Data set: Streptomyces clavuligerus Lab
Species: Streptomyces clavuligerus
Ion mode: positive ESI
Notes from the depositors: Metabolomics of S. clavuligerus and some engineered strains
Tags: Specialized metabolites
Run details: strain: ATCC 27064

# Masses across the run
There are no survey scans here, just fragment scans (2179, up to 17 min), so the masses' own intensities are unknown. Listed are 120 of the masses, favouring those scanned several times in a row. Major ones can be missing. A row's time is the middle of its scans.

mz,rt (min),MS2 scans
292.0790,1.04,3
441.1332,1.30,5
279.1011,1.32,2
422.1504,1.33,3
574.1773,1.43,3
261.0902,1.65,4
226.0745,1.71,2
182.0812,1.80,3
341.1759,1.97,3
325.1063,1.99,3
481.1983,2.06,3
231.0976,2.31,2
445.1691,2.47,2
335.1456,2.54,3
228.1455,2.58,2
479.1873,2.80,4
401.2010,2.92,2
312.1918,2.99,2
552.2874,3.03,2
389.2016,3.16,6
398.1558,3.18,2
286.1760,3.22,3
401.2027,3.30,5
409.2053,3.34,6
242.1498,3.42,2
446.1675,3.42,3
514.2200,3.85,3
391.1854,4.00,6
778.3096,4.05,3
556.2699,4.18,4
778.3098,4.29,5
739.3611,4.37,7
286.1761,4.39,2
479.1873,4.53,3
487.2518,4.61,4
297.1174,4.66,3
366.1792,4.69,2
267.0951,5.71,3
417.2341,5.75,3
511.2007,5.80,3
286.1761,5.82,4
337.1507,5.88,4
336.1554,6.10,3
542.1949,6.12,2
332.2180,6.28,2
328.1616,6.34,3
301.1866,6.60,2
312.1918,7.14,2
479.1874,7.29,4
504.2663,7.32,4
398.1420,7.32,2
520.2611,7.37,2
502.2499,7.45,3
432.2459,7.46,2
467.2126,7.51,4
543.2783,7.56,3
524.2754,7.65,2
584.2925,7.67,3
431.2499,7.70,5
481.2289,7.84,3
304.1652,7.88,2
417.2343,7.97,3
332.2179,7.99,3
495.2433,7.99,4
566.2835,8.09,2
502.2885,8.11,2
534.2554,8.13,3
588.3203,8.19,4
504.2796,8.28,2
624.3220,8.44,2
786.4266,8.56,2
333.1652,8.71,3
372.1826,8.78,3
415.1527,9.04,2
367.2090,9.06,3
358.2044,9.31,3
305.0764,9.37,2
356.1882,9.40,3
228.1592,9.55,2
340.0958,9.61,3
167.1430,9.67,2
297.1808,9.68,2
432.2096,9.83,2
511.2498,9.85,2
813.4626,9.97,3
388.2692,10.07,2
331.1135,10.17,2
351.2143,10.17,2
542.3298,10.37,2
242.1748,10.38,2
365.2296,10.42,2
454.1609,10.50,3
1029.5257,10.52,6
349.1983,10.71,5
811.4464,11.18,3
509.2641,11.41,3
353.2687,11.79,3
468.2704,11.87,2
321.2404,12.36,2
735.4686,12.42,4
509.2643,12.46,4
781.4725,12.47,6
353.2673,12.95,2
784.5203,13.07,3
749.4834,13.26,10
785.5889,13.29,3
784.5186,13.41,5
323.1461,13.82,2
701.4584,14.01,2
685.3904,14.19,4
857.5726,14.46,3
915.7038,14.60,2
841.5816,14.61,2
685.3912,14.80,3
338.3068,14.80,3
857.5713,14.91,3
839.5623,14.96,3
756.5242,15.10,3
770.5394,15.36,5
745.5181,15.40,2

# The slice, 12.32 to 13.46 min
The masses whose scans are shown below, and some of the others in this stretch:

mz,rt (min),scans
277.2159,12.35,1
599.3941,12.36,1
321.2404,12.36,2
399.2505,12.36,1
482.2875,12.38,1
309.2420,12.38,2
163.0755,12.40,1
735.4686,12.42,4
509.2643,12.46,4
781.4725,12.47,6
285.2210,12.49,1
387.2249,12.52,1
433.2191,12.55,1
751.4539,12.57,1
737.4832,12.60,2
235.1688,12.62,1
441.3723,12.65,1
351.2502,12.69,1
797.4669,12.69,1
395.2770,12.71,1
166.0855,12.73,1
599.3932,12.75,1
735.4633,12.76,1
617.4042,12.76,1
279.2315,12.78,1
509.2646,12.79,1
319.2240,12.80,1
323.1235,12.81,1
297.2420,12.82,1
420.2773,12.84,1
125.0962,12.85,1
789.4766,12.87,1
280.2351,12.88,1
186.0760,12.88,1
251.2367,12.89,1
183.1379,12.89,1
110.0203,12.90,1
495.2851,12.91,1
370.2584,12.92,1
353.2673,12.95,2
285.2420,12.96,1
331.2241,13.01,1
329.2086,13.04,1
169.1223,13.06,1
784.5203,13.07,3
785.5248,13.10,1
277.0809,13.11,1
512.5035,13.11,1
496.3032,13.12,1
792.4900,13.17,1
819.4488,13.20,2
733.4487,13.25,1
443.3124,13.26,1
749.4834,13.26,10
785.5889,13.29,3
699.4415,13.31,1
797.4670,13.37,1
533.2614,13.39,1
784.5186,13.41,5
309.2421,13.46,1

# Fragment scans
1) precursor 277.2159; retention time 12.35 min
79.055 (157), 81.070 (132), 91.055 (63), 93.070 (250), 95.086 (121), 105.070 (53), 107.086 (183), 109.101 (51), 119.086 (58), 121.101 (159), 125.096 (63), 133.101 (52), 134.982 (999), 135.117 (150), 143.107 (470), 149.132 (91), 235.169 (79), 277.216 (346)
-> The ion is C18H29O2+.
Peak assignments: 277.216 precursor; 235.169 C15H23O2+; 149.132 C11H17+; 143.107 C8H15O2+; 135.117 C10H15+; 133.101 C10H13+; 125.096 C8H13O+; 121.101 C9H13+; 119.086 C9H11+; 109.101 C8H13+; 107.086 C8H11+; 105.070 C8H9+; 95.086 C7H11+; 93.070 C7H9+; 91.055 C7H7+; 81.070 C6H9+; 79.055 C6H7+

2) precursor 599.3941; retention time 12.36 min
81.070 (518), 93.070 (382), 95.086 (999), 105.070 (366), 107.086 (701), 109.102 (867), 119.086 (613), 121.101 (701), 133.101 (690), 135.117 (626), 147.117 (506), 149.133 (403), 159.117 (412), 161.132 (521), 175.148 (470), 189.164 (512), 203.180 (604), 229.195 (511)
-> [M+H-2H2O]+ of C36H58O9; a weak lead is soyasapogenol B 3-O-beta-glucuronide, CC1(C)CC(O)C2(C)CCC3(C)C(=CCC4C5(C)CCC(OC6OC(C(=O)O)C(O)C(O)C6O)C(C)(CO)C5CCC43C)C2C1 or something close to it.
Chance of each structure for C36H58O9 [M+H-2H2O]+: soyasapogenol B 3-O-beta-glucuronide, CC1(C)CC(O)C2(C)CCC3(C)C(=CCC4C5(C)CCC(OC6OC(C(=O)O)C(O)C(O)C6O)C(C)(CO)C5CCC43C)C2C1: 0.24; other: 0.76
Peak assignments: 229.195 C17H25+; 203.180 C15H23+; 189.164 C14H21+; 175.148 C13H19+; 161.132 C12H17+; 159.117 C12H15+; 149.133 C11H17+; 147.117 C11H15+; 135.117 C10H15+; 133.101 C10H13+; 121.101 C9H13+; 119.086 C9H11+; 109.102 C8H13+; 107.086 C8H11+; 105.070 C8H9+; 95.086 C7H11+; 93.070 C7H9+; 81.070 C6H9+

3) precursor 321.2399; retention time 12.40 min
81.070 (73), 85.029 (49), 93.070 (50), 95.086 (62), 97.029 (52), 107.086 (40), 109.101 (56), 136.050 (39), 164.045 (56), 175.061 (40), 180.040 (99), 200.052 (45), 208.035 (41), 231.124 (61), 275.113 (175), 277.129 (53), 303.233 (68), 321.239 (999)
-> Tentative composition C18H34NaO3+. This spectrum alone may not be enough to confirm it.

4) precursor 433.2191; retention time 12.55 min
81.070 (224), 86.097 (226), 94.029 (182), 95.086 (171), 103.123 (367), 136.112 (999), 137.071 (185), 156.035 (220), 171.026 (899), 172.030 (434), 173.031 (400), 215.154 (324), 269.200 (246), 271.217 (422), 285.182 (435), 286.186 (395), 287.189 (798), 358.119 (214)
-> Low-mass fragments fit 137.071 C7H9N2O+, 136.112 C9H14N+, 103.123 C5H15N2+, 95.086 C7H11+, 94.029 C5H4NO+, 86.097 C5H12N+, 81.070 C6H9+. Often a marker: 86.097 (leucine or isoleucine immonium); isomers are possible. No confident formula. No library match.

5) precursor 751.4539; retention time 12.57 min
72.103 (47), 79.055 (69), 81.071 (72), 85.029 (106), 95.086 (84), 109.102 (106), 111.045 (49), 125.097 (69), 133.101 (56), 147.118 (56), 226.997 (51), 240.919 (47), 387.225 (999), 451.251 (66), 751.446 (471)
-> Low-mass fragments fit 125.097 C8H13O+, 109.102 C8H13+, 95.086 C7H11+, 85.029 C4H5O2+, 79.055 C6H7+. No confident formula. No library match.

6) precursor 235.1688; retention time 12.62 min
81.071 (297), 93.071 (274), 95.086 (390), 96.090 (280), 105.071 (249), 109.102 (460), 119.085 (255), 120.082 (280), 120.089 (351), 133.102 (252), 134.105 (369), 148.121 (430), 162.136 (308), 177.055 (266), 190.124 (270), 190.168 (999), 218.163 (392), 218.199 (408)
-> Low-mass fragments fit 119.085 C9H11+, 109.102 C8H13+, 95.086 C7H11+. No confident formula. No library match.

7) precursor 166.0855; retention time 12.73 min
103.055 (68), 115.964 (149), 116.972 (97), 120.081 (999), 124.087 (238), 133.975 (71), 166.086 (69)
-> The ion is C9H12NO2+.
Chance of each structure for C9H11NO2 [M+H]+: Phenylalanine, NC(Cc1ccccc1)C(=O)O: 0.14; 3-(hydroxymethyl)-6,7-dihydro-5H-indolizin-8-one, O=C1CCCn2c(CO)ccc21: 0.03; other: 0.83
Peak assignments: 166.086 precursor; 120.081 C8H10N+; 103.055 C8H7+

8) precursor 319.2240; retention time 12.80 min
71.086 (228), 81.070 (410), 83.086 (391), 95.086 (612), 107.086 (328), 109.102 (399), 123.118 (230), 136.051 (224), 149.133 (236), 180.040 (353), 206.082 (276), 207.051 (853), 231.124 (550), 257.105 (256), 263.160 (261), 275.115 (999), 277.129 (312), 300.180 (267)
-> The ion is C18H32NaO3+. This ion alone may not settle the call. Some main peaks are unassigned, so the spectrum may be mixed.

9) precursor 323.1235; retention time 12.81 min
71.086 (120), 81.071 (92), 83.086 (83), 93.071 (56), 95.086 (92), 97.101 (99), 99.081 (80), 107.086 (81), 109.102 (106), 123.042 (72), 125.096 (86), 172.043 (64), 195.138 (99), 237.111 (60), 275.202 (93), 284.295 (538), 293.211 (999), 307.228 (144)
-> Low-mass fragments fit 125.096 C8H13O+, 109.102 C8H13+, 107.086 C8H11+, 97.101 C7H13+, 95.086 C7H11+. No confident formula. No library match.

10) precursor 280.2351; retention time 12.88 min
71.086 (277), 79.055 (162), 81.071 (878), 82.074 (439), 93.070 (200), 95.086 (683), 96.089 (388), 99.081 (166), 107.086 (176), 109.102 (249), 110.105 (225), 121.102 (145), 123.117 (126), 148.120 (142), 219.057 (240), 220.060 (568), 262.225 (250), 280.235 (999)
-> The ion is C18H31O2+. The selected precursor is its M+1 isotope peak.

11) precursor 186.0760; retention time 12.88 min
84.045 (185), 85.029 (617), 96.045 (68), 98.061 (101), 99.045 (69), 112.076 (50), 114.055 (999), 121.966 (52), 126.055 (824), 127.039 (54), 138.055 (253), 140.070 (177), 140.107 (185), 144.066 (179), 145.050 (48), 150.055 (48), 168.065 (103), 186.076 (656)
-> The ion is C8H12NO4+.
Peak assignments: 186.076 precursor; 168.065 C8H10NO3+; 150.055 C8H8NO2+; 145.050 C6H9O4+; 144.066 C6H10NO3+; 140.070 C7H10NO2+; 138.055 C7H8NO2+; 127.039 C6H7O3+; 126.055 C6H8NO2+; 114.055 C5H8NO2+; 112.076 C6H10NO+; 99.045 C5H7O2+; 98.061 C5H8NO+; 96.045 C5H6NO+; 85.029 C4H5O2+; 84.045 C4H6NO+

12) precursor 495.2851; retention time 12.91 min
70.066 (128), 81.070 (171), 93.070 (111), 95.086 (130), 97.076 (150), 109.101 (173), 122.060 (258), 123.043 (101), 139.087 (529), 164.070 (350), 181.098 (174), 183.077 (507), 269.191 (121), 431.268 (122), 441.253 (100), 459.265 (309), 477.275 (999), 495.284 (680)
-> The ion is C29H39N2O5+.
Peak assignments: 495.284 precursor; 477.275 C29H37N2O4+; 459.265 C29H35N2O3+; 441.253 C29H33N2O2+; 431.268 C25H37NO5+•; 269.191 C19H25O+; 183.077 C8H11N2O3+; 181.098 C9H13N2O2+; 164.070 C9H10NO2+; 139.087 C7H11N2O+; 122.060 C7H8NO+; 109.101 C8H13+; 97.076 C5H9N2+; 95.086 C7H11+; 93.070 C7H9+; 81.070 C6H9+; 70.066 C4H8N+

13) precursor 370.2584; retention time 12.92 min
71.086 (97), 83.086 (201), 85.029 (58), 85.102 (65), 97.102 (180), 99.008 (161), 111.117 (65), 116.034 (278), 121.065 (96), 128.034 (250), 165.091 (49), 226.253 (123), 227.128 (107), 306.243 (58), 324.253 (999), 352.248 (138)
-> Ion C20H36NO5+, likely [M+H]+ of C20H35NO5; structure open.
Peak assignments: 352.248 C20H34NO4+; 324.253 C19H34NO3+; 306.243 C19H32NO2+; 227.128 C12H19O4+; 226.253 C15H32N+; 165.091 C10H13O2+; 128.034 C5H6NO3+; 121.065 C8H9O+; 116.034 C4H6NO3+; 111.117 C8H15+; 99.008 C4H3O3+; 97.102 C7H13+; 85.102 C6H13+; 85.029 C4H5O2+; 83.086 C6H11+; 71.086 C5H11+

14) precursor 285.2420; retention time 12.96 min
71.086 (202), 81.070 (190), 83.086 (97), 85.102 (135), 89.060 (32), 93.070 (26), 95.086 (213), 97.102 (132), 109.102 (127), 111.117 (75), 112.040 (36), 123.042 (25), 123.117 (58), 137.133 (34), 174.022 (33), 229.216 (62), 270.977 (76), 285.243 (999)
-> The ion is C17H33O3+. Class: Glycerolipids.
Peak assignments: 285.243 precursor; 229.216 C14H29O2+; 137.133 C10H17+; 123.117 C9H15+; 111.117 C8H15+; 109.102 C8H13+; 97.102 C7H13+; 95.086 C7H11+; 93.070 C7H9+; 85.102 C6H13+; 83.086 C6H11+; 81.070 C6H9+; 71.086 C5H11+

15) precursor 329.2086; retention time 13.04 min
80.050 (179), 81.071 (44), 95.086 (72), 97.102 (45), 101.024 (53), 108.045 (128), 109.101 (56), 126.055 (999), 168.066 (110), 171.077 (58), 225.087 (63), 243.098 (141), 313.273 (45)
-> Low-mass fragments fit 171.077 C7H11N2O3+, 168.066 C8H10NO3+, 126.055 C6H8NO2+, 109.101 C8H13+, 108.045 C6H6NO+, 101.024 C4H5O3+, 95.086 C7H11+, 80.050 C5H6N+. No confident formula. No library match.

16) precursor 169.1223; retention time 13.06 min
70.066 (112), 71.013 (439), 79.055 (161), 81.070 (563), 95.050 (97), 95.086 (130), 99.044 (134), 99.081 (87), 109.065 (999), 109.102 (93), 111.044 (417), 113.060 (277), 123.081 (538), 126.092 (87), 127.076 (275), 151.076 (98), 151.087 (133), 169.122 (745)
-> Neutral losses: C3H6 to 127.076, C2H6O to 123.081, C4H8 to 113.060. Low-mass fragments fit 127.076 C7H11O2+, 126.092 C7H12NO+, 123.081 C8H11O+, 113.060 C6H9O2+, 111.044 C6H7O2+, 109.102 C8H13+, 109.065 C7H9O+, 99.044 C5H7O2+, 95.086 C7H11+, 81.070 C6H9+, 79.055 C6H7+. No confident formula. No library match.

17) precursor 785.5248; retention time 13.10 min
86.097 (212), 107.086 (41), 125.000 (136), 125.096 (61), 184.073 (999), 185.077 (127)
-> Low-mass fragments fit 125.096 C8H13O+, 86.097 C5H12N+. No confident formula. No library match.

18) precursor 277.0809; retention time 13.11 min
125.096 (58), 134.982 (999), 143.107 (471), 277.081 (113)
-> Ion C9H19NaO6P+, likely [M+Na]+ of C9H19O6P; structure open.
Peak assignments: 277.081 precursor; 143.107 C8H15O2+; 134.982 CH5NaO4P+; 125.096 C8H13O+

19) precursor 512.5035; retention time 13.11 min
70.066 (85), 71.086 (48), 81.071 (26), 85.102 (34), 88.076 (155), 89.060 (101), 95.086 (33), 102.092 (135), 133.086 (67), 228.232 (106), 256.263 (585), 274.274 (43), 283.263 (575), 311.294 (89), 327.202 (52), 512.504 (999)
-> The ion is C32H66NO3+.
Peak assignments: 512.504 precursor; 311.294 C20H39O2+; 283.263 C18H35O2+; 274.274 C16H36NO2+; 256.263 C16H34NO+; 228.232 C14H30NO+; 102.092 C5H12NO+; 95.086 C7H11+; 88.076 C4H10NO+; 85.102 C6H13+; 81.071 C6H9+; 71.086 C5H11+; 70.066 C4H8N+

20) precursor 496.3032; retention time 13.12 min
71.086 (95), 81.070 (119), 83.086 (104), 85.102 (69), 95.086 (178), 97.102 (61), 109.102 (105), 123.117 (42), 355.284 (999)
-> The ion is C23H47NO8P+. Class: Glycerophospholipids.
Peak assignments: 355.284 C21H39O4+; 123.117 C9H15+; 109.102 C8H13+; 97.102 C7H13+; 95.086 C7H11+; 85.102 C6H13+; 83.086 C6H11+; 81.070 C6H9+; 71.086 C5H11+

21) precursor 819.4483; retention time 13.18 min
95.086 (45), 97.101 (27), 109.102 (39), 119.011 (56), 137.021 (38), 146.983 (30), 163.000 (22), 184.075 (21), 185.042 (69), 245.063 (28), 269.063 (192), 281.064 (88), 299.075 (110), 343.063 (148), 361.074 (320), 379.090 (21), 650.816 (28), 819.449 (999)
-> Ion C42H68NaO14+, likely [M+Na]+ of C42H68O14; structure open. Class: Prenol lipids.
Chance of each structure for C42H68O14 [M+Na]+: Soyasaponin III, CC1(C)CC(O)C2(C)CCC3(C)C(=CCC4C5(C)CCC(OC6OC(C(=O)O)C(O)C(O)C6OC6OC(CO)C(O)C(O)C6O)C(C)(CO)C5CCC43C)C2C1: 0.47; CC1(C)CCC2(CO)C(O)CC3(C)C(=CCC4C5(C)CCC(OC6OC(C(=O)O)C(O)C(O)C6OC6OC(CO)C(O)C(O)C6O)C(C)(C)C5CCC43C)C2C1: 0.05; CC1(C)CCC2(C(=O)O)CCC3(C)C(CCC4C5(C)CCCC(C)(OC6OC(C(=O)O)C(O)C(O)C6OC6OC(CO)C(O)C(O)C6O)C5CCC43C)C2(C)C1: 0.04; other: 0.44
Peak assignments: 819.449 precursor; 361.074 C12H18NaO11+; 299.075 C11H16NaO8+; 281.064 C11H14NaO7+; 269.063 C10H14NaO7+; 245.063 C8H14NaO7+; 185.042 C6H10NaO5+; 163.000 C6H4NaO4+; 137.021 C5H6NaO3+; 119.011 C5H4NaO2+; 109.102 C8H13+; 97.101 C7H13+; 95.086 C7H11+

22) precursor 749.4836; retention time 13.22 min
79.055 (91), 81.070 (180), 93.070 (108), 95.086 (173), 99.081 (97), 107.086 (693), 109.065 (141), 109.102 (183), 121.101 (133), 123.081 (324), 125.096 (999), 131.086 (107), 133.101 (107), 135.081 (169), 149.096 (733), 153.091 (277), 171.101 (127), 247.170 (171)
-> The ion is C42H69O11+.
Peak assignments: 247.170 C16H23O2+; 171.101 C9H15O3+; 153.091 C9H13O2+; 149.096 C10H13O+; 135.081 C9H11O+; 133.101 C10H13+; 131.086 C10H11+; 125.096 C8H13O+; 123.081 C8H11O+; 121.101 C9H13+; 109.102 C8H13+; 109.065 C7H9O+; 107.086 C8H11+; 99.081 C6H11O+; 95.086 C7H11+; 93.070 C7H9+; 81.070 C6H9+; 79.055 C6H7+

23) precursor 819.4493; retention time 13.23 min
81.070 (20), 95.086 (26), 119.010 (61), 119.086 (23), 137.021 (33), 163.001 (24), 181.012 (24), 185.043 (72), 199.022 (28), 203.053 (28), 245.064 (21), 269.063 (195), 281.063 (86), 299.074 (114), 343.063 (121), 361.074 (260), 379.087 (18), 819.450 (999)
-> Ion C42H68NaO14+, likely [M+Na]+ of C42H68O14; structure open. Class: Prenol lipids.
Chance of each structure for C42H68O14 [M+Na]+: Soyasaponin III, CC1(C)CC(O)C2(C)CCC3(C)C(=CCC4C5(C)CCC(OC6OC(C(=O)O)C(O)C(O)C6OC6OC(CO)C(O)C(O)C6O)C(C)(CO)C5CCC43C)C2C1: 0.47; CC1(C)CCC2(CO)C(O)CC3(C)C(=CCC4C5(C)CCC(OC6OC(C(=O)O)C(O)C(O)C6OC6OC(CO)C(O)C(O)C6O)C(C)(C)C5CCC43C)C2C1: 0.05; CC1(C)CCC2(C(=O)O)CCC3(C)C(CCC4C5(C)CCCC(C)(OC6OC(C(=O)O)C(O)C(O)C6OC6OC(CO)C(O)C(O)C6O)C5CCC43C)C2(C)C1: 0.04; other: 0.44
Peak assignments: 819.450 precursor; 379.087 C14H19O12+; 361.074 C12H18NaO11+; 343.063 C12H16NaO10+; 299.074 C11H16NaO8+; 281.063 C11H14NaO7+; 269.063 C10H14NaO7+; 245.064 C8H14NaO7+; 203.053 C6H12NaO6+; 199.022 C6H8NaO6+; 185.043 C6H10NaO5+; 181.012 C6H6NaO5+; 163.001 C6H4NaO4+; 137.021 C5H6NaO3+; 119.086 C9H11+; 119.010 C5H4NaO2+; 95.086 C7H11+; 81.070 C6H9+

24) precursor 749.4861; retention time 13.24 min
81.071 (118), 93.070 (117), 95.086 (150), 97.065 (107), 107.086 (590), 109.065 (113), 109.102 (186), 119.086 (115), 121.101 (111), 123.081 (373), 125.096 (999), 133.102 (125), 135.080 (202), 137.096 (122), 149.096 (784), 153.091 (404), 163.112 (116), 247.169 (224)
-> The ion is C42H69O11+.
Peak assignments: 163.112 C11H15O+; 153.091 C9H13O2+; 149.096 C10H13O+; 137.096 C9H13O+; 135.080 C9H11O+; 133.102 C10H13+; 125.096 C8H13O+; 123.081 C8H11O+; 121.101 C9H13+; 119.086 C9H11+; 109.102 C8H13+; 109.065 C7H9O+; 107.086 C8H11+; 97.065 C6H9O+; 95.086 C7H11+; 93.070 C7H9+; 81.071 C6H9+

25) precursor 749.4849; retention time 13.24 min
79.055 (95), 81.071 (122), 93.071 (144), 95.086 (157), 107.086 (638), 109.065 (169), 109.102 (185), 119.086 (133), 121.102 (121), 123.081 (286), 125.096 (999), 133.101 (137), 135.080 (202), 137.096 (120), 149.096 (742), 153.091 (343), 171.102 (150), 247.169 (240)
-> The ion is C42H69O11+.
Peak assignments: 247.169 C16H23O2+; 171.102 C9H15O3+; 153.091 C9H13O2+; 149.096 C10H13O+; 137.096 C9H13O+; 135.080 C9H11O+; 133.101 C10H13+; 125.096 C8H13O+; 123.081 C8H11O+; 121.102 C9H13+; 119.086 C9H11+; 109.102 C8H13+; 109.065 C7H9O+; 107.086 C8H11+; 95.086 C7H11+; 93.071 C7H9+; 81.071 C6H9+; 79.055 C6H7+

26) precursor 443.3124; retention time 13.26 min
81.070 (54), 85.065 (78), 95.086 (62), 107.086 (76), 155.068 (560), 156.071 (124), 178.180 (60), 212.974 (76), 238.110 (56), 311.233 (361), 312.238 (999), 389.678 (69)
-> Low-mass fragments fit 107.086 C8H11+, 95.086 C7H11+, 85.065 C5H9O+, 81.070 C6H9+. No confident formula. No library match.

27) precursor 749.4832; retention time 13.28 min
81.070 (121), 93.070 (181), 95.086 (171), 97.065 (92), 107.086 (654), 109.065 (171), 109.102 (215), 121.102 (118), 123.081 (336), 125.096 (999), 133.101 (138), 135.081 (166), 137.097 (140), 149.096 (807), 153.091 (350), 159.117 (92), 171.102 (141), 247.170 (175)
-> The ion is C42H69O11+.
Peak assignments: 247.170 C16H23O2+; 171.102 C9H15O3+; 159.117 C12H15+; 153.091 C9H13O2+; 149.096 C10H13O+; 137.097 C9H13O+; 135.081 C9H11O+; 133.101 C10H13+; 125.096 C8H13O+; 123.081 C8H11O+; 121.102 C9H13+; 109.102 C8H13+; 109.065 C7H9O+; 107.086 C8H11+; 97.065 C6H9O+; 95.086 C7H11+; 93.070 C7H9+; 81.070 C6H9+

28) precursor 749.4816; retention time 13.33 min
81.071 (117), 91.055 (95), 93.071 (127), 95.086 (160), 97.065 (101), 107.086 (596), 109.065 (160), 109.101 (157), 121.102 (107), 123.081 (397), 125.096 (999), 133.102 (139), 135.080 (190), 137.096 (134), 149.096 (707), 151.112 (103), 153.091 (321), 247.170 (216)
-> The ion is C42H69O11+.
Peak assignments: 247.170 C16H23O2+; 153.091 C9H13O2+; 151.112 C10H15O+; 149.096 C10H13O+; 137.096 C9H13O+; 135.080 C9H11O+; 133.102 C10H13+; 125.096 C8H13O+; 123.081 C8H11O+; 121.102 C9H13+; 109.101 C8H13+; 109.065 C7H9O+; 107.086 C8H11+; 97.065 C6H9O+; 95.086 C7H11+; 93.071 C7H9+; 91.055 C7H7+; 81.071 C6H9+

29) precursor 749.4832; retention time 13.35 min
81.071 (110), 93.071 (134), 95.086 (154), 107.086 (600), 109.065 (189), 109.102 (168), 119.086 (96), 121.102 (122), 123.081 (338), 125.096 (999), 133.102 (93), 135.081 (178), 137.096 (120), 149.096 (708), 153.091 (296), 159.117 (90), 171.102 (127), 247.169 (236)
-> The ion is C42H69O11+.
Peak assignments: 247.169 C16H23O2+; 171.102 C9H15O3+; 159.117 C12H15+; 153.091 C9H13O2+; 149.096 C10H13O+; 137.096 C9H13O+; 135.081 C9H11O+; 133.102 C10H13+; 125.096 C8H13O+; 123.081 C8H11O+; 121.102 C9H13+; 119.086 C9H11+; 109.102 C8H13+; 109.065 C7H9O+; 107.086 C8H11+; 95.086 C7H11+; 93.071 C7H9+; 81.071 C6H9+

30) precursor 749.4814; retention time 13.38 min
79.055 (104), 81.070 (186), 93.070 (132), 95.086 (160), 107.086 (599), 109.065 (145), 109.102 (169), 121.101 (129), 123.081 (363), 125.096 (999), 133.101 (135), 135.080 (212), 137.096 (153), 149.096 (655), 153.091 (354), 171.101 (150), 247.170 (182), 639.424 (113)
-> The ion is C42H69O11+.
Peak assignments: 247.170 C16H23O2+; 171.101 C9H15O3+; 153.091 C9H13O2+; 149.096 C10H13O+; 137.096 C9H13O+; 135.080 C9H11O+; 133.101 C10H13+; 125.096 C8H13O+; 123.081 C8H11O+; 121.101 C9H13+; 109.102 C8H13+; 109.065 C7H9O+; 107.086 C8H11+; 95.086 C7H11+; 93.070 C7H9+; 81.070 C6H9+; 79.055 C6H7+

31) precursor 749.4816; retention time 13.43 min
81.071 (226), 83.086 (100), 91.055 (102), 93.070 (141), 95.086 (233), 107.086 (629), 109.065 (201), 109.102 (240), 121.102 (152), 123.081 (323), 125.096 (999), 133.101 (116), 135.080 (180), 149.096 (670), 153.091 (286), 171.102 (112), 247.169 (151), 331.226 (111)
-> The ion is C42H69O11+.
Peak assignments: 247.169 C16H23O2+; 171.102 C9H15O3+; 153.091 C9H13O2+; 149.096 C10H13O+; 135.080 C9H11O+; 133.101 C10H13+; 125.096 C8H13O+; 123.081 C8H11O+; 121.102 C9H13+; 109.102 C8H13+; 109.065 C7H9O+; 107.086 C8H11+; 95.086 C7H11+; 93.070 C7H9+; 91.055 C7H7+; 83.086 C6H11+; 81.071 C6H9+

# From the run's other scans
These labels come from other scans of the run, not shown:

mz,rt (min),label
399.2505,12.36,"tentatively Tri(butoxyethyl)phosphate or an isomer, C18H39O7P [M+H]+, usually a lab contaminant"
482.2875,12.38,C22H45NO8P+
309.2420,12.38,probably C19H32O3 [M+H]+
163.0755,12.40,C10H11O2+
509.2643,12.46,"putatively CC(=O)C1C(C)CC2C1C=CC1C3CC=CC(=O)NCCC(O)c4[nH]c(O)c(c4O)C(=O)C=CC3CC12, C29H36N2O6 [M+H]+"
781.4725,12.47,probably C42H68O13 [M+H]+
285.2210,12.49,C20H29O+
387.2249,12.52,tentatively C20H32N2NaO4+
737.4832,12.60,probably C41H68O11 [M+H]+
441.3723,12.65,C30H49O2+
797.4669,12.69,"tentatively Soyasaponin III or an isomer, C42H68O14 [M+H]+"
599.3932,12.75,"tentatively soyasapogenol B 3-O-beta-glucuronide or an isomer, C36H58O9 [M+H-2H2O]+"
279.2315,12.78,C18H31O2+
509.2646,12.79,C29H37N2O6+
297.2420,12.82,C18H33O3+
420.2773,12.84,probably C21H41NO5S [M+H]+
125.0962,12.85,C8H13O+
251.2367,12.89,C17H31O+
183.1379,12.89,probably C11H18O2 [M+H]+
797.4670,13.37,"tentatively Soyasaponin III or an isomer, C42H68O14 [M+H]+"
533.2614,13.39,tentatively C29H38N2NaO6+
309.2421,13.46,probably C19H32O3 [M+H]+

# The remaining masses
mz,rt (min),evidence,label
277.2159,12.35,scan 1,C18H29O2+
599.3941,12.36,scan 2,"tentatively soyasapogenol B 3-O-beta-glucuronide or an isomer, C36H58O9 [M+H-2H2O]+"
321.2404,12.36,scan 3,tentatively C18H34NaO3+
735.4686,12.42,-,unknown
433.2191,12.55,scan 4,unknown
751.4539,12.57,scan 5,unknown
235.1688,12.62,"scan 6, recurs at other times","unknown (perhaps background, or a peak's tail)"
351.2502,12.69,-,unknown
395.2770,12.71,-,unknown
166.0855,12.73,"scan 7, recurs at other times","C9H12NO2+ (perhaps background, or a peak's tail)"
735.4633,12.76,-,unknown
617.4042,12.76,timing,probably [M+H-H2O]+ of the molecule that gives 599.3932 (tentatively soyasapogenol B 3-O-beta-glucuronide or an isomer)
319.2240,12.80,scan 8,probably C18H32NaO3+ (the spectrum may be mixed)
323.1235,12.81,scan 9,unknown
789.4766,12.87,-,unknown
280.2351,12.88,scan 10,perhaps an isotope peak of C18H31O2+
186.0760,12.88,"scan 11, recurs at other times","C8H12NO4+ (perhaps background, or a peak's tail)"
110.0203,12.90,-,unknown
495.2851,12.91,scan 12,C29H39N2O5+
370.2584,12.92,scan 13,probably C20H35NO5 [M+H]+
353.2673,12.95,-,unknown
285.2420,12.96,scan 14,C17H33O3+
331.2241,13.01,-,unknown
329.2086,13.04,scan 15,unknown
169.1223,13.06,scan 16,unknown
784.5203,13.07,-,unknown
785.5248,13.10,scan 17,unknown
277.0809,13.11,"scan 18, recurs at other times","probably C9H19O6P [M+Na]+ (perhaps background, or a peak's tail)"
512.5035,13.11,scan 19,C32H66NO3+
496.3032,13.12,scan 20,C23H47NO8P+
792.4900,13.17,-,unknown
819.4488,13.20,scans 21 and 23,probably C42H68O14 [M+Na]+
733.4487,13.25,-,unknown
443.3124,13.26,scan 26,unknown
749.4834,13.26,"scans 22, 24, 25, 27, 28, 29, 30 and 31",C42H69O11+
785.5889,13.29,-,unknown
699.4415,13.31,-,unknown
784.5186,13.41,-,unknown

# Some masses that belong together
- At 12.75 min, 2 masses probably come from one molecule, tentatively soyasapogenol B 3-O-beta-glucuronide or an isomer (C36H58O9): 599.3932 [M+H-2H2O]+ and 617.4042 [M+H-H2O]+.